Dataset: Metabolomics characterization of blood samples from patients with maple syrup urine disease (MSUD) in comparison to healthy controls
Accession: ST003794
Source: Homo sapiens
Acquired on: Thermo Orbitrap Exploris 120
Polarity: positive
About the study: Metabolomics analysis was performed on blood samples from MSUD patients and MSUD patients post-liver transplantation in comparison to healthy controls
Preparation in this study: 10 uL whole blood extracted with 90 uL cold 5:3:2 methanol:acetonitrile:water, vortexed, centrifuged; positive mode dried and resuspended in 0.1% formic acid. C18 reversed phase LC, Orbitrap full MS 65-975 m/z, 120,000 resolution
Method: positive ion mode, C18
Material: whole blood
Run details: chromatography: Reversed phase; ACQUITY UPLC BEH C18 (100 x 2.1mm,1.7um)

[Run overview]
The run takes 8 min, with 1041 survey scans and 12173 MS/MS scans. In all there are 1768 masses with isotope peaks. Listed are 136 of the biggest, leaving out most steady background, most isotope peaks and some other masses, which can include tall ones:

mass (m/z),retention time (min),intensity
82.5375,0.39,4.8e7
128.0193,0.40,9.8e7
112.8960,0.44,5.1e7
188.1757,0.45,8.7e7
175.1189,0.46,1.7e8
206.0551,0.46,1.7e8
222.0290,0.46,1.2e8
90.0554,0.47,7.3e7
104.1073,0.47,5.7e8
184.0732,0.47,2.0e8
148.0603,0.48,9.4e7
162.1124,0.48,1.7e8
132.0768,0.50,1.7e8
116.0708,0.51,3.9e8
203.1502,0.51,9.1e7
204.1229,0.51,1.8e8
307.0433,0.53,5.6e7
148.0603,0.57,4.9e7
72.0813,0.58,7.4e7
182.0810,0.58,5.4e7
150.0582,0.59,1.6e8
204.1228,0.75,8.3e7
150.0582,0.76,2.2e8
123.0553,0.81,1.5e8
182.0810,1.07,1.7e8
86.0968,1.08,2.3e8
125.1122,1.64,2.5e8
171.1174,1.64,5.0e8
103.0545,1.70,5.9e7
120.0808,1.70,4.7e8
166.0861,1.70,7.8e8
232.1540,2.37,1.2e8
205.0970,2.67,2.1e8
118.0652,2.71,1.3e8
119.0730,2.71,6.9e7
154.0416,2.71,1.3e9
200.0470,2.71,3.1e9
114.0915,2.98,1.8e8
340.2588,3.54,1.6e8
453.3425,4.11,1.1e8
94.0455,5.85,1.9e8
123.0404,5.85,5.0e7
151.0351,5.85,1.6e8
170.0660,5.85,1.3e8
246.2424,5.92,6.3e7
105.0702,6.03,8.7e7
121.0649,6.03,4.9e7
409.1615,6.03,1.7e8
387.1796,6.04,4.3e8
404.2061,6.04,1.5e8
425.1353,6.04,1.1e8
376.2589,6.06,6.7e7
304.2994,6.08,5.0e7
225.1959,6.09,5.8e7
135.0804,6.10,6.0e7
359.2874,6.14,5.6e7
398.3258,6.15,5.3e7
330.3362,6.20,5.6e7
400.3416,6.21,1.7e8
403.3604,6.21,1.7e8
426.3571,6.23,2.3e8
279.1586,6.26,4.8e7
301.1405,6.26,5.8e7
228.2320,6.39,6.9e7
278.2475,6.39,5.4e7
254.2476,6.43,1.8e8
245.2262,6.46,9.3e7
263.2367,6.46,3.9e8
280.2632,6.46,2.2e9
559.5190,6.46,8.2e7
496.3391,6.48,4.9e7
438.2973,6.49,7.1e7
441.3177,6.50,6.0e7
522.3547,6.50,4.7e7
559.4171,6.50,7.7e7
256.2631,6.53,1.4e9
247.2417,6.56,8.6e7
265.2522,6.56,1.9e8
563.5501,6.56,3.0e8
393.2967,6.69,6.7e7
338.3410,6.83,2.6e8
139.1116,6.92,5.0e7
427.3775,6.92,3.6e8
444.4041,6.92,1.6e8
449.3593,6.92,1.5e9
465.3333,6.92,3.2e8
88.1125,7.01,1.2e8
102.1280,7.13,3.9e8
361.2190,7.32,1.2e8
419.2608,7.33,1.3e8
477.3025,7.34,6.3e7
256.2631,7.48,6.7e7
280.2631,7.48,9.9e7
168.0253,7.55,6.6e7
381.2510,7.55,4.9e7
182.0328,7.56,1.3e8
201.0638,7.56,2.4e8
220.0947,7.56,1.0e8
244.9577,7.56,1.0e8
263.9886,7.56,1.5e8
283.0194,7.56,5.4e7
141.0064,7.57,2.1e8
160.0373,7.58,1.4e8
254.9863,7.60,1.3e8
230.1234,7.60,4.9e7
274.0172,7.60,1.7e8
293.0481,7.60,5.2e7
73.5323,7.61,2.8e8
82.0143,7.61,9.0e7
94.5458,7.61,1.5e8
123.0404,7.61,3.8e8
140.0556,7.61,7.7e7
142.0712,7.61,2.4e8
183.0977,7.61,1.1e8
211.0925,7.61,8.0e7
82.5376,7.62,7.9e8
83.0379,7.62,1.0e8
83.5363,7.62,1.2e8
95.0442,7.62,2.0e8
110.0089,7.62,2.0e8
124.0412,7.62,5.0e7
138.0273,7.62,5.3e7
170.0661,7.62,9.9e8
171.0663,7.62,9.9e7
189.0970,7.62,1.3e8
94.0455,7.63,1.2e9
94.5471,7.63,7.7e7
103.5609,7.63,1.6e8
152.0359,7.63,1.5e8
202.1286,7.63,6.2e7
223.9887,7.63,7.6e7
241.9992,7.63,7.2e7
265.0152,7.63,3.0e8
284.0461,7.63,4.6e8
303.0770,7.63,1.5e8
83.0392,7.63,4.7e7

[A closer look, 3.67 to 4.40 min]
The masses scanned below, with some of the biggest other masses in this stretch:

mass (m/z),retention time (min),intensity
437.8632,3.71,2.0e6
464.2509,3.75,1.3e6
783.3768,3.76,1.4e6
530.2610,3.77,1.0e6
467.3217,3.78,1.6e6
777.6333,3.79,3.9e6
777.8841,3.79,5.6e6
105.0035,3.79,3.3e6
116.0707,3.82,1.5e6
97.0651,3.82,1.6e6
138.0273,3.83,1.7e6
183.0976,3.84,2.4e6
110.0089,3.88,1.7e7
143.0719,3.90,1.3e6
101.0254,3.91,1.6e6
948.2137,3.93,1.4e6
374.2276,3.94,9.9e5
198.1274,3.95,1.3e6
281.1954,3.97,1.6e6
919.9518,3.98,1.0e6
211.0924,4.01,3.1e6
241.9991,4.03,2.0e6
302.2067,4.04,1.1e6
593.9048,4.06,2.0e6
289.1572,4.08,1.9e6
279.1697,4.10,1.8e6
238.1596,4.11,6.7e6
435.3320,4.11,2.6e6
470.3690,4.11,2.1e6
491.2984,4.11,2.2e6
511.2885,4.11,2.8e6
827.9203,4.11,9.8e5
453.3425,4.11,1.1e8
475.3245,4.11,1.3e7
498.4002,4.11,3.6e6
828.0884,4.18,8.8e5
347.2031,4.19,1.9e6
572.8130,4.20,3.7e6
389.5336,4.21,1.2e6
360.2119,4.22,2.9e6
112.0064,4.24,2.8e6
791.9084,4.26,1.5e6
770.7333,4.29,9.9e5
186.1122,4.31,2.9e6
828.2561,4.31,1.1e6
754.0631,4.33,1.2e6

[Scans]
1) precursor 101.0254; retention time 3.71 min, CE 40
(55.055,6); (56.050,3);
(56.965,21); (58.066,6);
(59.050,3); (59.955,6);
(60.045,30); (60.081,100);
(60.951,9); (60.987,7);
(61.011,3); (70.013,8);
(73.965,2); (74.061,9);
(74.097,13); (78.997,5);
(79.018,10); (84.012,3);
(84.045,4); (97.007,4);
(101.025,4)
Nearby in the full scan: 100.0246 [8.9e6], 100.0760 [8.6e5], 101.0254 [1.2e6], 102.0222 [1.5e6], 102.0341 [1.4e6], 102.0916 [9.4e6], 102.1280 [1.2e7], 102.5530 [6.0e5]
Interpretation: Not annotated.

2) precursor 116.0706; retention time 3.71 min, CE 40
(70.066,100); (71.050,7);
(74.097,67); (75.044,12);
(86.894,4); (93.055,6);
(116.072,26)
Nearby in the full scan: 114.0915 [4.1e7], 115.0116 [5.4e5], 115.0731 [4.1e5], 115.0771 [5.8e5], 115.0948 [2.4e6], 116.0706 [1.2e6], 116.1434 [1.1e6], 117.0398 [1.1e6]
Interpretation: [M+H]+ of C5H9NO2, probably Proline, O=C(O)C1CCCN1. Confidence 0.78. Class: Carboxylic acids and derivatives. The spectrum may be mixed.
Structure candidates for C5H9NO2 [M+H]+, most likely first: Proline, O=C(O)C1CCCN1 (0.78) | 2-(prop-1-enylamino)acetic acid, CC=CNCC(=O)O (0.03) | other (0.19)
Annotated peaks: 70.066 C4H8N+ pyrrolinium (proline/pyrrolidine immonium) | 71.050 C4H7O+ | 75.044 C3H7O2+ | 116.072 C5H10NO2+ precursor

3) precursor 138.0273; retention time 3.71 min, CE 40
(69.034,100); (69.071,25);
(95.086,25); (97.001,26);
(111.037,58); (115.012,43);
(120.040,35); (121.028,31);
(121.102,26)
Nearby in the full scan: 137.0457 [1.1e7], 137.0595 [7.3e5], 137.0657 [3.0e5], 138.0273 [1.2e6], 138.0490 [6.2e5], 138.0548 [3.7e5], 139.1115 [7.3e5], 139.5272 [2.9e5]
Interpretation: Fragments with one fitting formula: 69.034 C4H5O+.

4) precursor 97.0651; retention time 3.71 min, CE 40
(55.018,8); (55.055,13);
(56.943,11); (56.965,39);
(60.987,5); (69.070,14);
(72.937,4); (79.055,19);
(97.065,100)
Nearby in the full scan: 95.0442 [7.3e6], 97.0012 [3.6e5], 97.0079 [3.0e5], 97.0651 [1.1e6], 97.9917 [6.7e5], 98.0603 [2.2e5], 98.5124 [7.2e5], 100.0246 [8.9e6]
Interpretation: Best ion formula, uncertain: C6H9O+.

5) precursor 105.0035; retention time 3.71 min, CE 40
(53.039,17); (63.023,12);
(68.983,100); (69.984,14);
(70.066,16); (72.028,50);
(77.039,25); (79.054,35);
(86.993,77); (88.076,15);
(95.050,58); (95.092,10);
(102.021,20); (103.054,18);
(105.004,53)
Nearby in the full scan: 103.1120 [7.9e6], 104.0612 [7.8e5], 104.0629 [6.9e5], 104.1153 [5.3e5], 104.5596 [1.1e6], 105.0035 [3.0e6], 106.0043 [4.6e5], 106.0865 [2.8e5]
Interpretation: Precursor loses H2O to 86.993, 2 H2O to 68.983.

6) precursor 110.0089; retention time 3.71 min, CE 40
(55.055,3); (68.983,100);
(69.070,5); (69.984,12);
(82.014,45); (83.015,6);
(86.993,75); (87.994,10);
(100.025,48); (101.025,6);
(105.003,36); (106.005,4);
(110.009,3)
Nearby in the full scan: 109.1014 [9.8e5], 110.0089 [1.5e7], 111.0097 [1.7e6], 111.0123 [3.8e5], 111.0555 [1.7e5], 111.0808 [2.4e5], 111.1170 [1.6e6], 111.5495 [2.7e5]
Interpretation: Likely magnesium adduct ion: MgC3H4NO2+. Confidence 0.88.

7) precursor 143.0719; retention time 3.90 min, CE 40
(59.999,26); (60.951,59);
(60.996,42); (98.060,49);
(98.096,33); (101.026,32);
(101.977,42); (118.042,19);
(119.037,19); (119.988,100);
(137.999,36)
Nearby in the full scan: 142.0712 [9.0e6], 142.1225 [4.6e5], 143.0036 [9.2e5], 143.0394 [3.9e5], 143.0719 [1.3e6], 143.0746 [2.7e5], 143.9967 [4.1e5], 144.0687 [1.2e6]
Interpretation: Precursor loses C3H6 to 101.026. The spectrum may be mixed.

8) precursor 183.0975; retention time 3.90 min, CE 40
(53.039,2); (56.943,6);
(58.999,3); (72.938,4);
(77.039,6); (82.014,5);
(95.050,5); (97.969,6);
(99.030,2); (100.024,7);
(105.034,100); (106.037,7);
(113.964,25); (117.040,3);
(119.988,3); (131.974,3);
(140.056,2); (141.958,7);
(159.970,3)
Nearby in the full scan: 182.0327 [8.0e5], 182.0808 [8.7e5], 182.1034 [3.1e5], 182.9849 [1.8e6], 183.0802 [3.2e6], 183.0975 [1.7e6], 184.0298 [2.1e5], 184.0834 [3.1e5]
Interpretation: Unknown. The spectrum may be mixed.

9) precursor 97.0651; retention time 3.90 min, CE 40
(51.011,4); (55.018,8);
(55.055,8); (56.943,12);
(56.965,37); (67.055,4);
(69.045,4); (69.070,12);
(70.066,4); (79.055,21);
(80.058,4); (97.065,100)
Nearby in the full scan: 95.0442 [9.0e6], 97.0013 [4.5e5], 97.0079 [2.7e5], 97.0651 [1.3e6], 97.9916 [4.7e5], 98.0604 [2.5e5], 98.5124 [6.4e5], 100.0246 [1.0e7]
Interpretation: Precursor loses H2O to 79.055, CO to 69.070, C2H2O to 55.055, C3H6 to 55.018. Fragments with one fitting formula: 79.055 C6H7+, 69.070 C5H9+, 69.045 C3H5N2+, 67.055 C5H7+, 55.055 C4H7+, 55.018 C3H3O+.

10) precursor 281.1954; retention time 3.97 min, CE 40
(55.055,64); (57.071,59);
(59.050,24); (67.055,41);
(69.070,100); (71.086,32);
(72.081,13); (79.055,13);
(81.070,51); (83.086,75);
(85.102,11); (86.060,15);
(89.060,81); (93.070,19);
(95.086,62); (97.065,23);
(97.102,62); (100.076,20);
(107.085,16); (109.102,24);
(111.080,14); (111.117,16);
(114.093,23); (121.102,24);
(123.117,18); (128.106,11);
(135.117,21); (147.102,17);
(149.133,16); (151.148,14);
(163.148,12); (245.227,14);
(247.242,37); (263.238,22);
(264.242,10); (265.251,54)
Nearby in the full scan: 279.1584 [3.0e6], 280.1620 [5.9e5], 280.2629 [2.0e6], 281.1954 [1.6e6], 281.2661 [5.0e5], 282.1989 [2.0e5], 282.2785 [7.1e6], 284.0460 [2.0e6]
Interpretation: Best ion formula, uncertain: C13H29O6+. Confidence 0.65.
Annotated peaks: 55.055 C4H7+ | 57.071 C4H9+ | 59.050 C3H7O+ | 67.055 C5H7+ | 69.070 C5H9+ | 71.086 C5H11+ | 79.055 C6H7+ | 81.070 C6H9+ | 83.086 C6H11+ | 85.102 C6H13+ | 89.060 C4H9O2+ | 93.070 C7H9+ | 95.086 C7H11+ | 97.065 C6H9O+ | 97.102 C7H13+ | 107.085 C8H11+ | 109.102 C8H13+ | 111.080 C7H11O+ | 111.117 C8H15+ | 121.102 C9H13+ | 123.117 C9H15+ | 135.117 C10H15+ | 147.102 C7H15O3+ | 149.133 C11H17+ | 151.148 C11H19+ | 163.148 C12H19+

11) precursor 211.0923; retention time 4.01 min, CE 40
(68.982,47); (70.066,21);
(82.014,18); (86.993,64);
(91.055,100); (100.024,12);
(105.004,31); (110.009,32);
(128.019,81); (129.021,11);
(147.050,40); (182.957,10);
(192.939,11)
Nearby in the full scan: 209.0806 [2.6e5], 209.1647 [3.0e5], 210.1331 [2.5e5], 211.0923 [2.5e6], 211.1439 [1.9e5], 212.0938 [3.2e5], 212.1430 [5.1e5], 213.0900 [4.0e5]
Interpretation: Fragments with one fitting formula: 70.066 C4H8N+. Commonly read as 70.066 (proline immonium), though other structures fit.

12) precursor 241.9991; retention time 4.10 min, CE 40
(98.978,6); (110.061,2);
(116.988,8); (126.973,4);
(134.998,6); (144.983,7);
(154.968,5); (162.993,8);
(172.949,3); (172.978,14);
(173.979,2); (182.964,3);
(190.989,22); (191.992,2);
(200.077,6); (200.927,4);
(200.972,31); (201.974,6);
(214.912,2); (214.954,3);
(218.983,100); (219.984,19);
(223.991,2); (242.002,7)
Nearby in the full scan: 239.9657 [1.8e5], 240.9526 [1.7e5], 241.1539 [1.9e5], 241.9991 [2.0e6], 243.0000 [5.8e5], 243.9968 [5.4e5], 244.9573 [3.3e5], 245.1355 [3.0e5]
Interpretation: Likely inorganic or metal-containing ion. Confidence 0.80.

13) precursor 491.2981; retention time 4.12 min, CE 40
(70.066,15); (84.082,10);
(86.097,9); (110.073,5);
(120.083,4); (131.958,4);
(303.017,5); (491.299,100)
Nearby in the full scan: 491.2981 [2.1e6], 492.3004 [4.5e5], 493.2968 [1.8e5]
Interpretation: Tentatively O=C1CCCCCNC(=O)CCCCCNC(=O)CCCCCNC(=O)CCCCCN1 (C24H44N4O4, [M+K]+). Another ion of the same compound would help confirm this. Confidence 0.68.
Annotated peaks: 70.066 C4H8N+ | 84.082 C5H10N+ | 86.097 C5H12N+ | 491.299 C24H44KN4O4+ precursor

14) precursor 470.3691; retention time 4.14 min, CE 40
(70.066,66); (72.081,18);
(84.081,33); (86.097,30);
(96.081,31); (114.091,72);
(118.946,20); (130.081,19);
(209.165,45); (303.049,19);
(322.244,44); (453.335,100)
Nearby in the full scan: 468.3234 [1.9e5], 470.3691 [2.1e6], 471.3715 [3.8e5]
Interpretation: Elutes with scan 13, and the two masses fit one molecule, C24H44N4O4, as [M+K]+ there and [M+NH4]+ here. The ion is then C24H48N5O4+.
Structure candidates for C24H44N4O4 [M+NH4]+, most likely first: O=C1CCCCCNC(=O)CCCCCNC(=O)CCCCCNC(=O)CCCCCN1 (0.33) | other (0.67)
Annotated peaks: 70.066 C4H8N+ | 72.081 C4H10N+ | 84.081 C5H10N+ | 86.097 C5H12N+ | 96.081 C6H10N+ | 114.091 C6H12NO+ | 209.165 C12H21N2O+

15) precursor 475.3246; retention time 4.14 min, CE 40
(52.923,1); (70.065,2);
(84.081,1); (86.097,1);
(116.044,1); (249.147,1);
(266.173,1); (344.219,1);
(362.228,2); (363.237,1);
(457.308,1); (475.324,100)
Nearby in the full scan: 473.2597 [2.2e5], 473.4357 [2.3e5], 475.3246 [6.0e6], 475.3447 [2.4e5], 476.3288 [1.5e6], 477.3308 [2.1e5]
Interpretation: Comes out with scan 13, and the two masses fit one molecule, C24H44N4O4, as [M+K]+ there and [M+Na]+ here. [M+Na]+ of C24H44N4O4, probably O=C1CCCCCNC(=O)CCCCCNC(=O)CCCCCNC(=O)CCCCCN1. Confidence 0.73. Class: Lactams. Another ion of the same compound would help confirm this.
Annotated peaks: 70.065 C4H8N+ | 84.081 C5H10N+ | 86.097 C5H12N+ | 249.147 C13H22NaO3+ | 266.173 C13H25NNaO3+ | 362.228 C17H31N4NaO3+• | 363.237 C17H32N4NaO3+ | 475.324 C24H44N4NaO4+ precursor

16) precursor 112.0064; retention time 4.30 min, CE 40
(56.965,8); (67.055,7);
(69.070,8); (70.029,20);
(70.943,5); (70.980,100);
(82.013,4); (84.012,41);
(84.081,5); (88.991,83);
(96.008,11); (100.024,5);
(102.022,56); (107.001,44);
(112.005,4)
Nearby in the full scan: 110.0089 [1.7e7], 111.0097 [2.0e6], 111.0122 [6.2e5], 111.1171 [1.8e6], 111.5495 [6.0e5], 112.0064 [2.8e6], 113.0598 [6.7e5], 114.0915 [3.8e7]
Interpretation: Likely calcium adduct ion: CaC3H6NO+. Confidence 0.65.

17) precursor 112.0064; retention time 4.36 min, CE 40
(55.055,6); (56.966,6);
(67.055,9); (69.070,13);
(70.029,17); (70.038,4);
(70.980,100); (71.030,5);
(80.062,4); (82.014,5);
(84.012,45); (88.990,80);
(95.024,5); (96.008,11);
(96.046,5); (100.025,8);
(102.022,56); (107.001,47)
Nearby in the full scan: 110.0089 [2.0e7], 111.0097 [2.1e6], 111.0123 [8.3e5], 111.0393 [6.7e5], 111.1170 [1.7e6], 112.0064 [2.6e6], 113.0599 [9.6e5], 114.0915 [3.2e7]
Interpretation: Likely calcium adduct ion: CaC3H6NO+. Confidence 0.65.

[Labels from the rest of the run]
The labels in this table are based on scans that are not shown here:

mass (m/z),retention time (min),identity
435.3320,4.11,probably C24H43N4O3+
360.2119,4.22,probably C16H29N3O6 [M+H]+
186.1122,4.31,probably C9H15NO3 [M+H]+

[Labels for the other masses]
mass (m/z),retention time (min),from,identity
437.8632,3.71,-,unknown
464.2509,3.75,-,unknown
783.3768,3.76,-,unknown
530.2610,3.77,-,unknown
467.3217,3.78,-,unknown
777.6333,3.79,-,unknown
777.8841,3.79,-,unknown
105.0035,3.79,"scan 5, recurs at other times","unknown (perhaps background, or a peak's tail)"
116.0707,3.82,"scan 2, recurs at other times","likely Proline, C5H9NO2 [M+H]+ (the spectrum may be mixed) (perhaps background, or a peak's tail)"
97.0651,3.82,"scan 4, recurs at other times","tentatively C6H9O+ (perhaps background, or a peak's tail)"
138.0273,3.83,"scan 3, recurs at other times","unknown (perhaps background, or a peak's tail)"
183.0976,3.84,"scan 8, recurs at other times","unknown (perhaps background, or a peak's tail)"
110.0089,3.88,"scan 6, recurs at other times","probably a magnesium adduct ion (perhaps background, or a peak's tail)"
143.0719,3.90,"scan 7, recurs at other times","unknown (perhaps background, or a peak's tail)"
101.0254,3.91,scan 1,unknown
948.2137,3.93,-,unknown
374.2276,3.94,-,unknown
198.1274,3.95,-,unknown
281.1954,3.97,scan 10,tentatively C13H29O6+
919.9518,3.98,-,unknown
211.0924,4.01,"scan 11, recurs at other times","unknown (perhaps background, or a peak's tail)"
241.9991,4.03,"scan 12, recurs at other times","probably an inorganic or metal-containing ion (perhaps background, or a peak's tail)"
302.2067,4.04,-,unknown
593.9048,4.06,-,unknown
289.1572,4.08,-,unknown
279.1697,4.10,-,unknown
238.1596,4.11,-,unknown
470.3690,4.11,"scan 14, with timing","probably [M+NH4]+ of the molecule that gives 475.3245 (likely O=C1CCCCCNC(=O)CCCCCNC(=O)CCCCCNC(=O)CCCCCN1), usually a lab contaminant"
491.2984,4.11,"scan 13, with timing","probably [M+K]+ of the molecule that gives 475.3245 (likely O=C1CCCCCNC(=O)CCCCCNC(=O)CCCCCNC(=O)CCCCCN1), usually a lab contaminant"
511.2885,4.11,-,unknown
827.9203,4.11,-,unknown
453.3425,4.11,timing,"probably [M+H]+ of the molecule that gives 475.3245 (likely O=C1CCCCCNC(=O)CCCCCNC(=O)CCCCCNC(=O)CCCCCN1), usually a lab contaminant"
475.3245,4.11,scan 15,"likely O=C1CCCCCNC(=O)CCCCCNC(=O)CCCCCNC(=O)CCCCCN1, C24H44N4O4 [M+Na]+, usually a lab contaminant"
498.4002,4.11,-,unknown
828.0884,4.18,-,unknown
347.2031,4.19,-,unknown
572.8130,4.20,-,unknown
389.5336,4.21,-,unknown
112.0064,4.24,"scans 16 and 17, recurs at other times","probably a calcium adduct ion (perhaps background, or a peak's tail)"
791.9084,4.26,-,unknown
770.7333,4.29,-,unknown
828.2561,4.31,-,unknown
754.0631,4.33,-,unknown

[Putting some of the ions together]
- At 4.11 min, 4 masses probably come from one molecule, likely O=C1CCCCCNC(=O)CCCCCNC(=O)CCCCCNC(=O)CCCCCN1 (C24H44N4O4), usually a lab contaminant: 475.3245 [M+Na]+, 453.3425 [M+H]+, 470.3690 [M+NH4]+ and 491.2984 [M+K]+.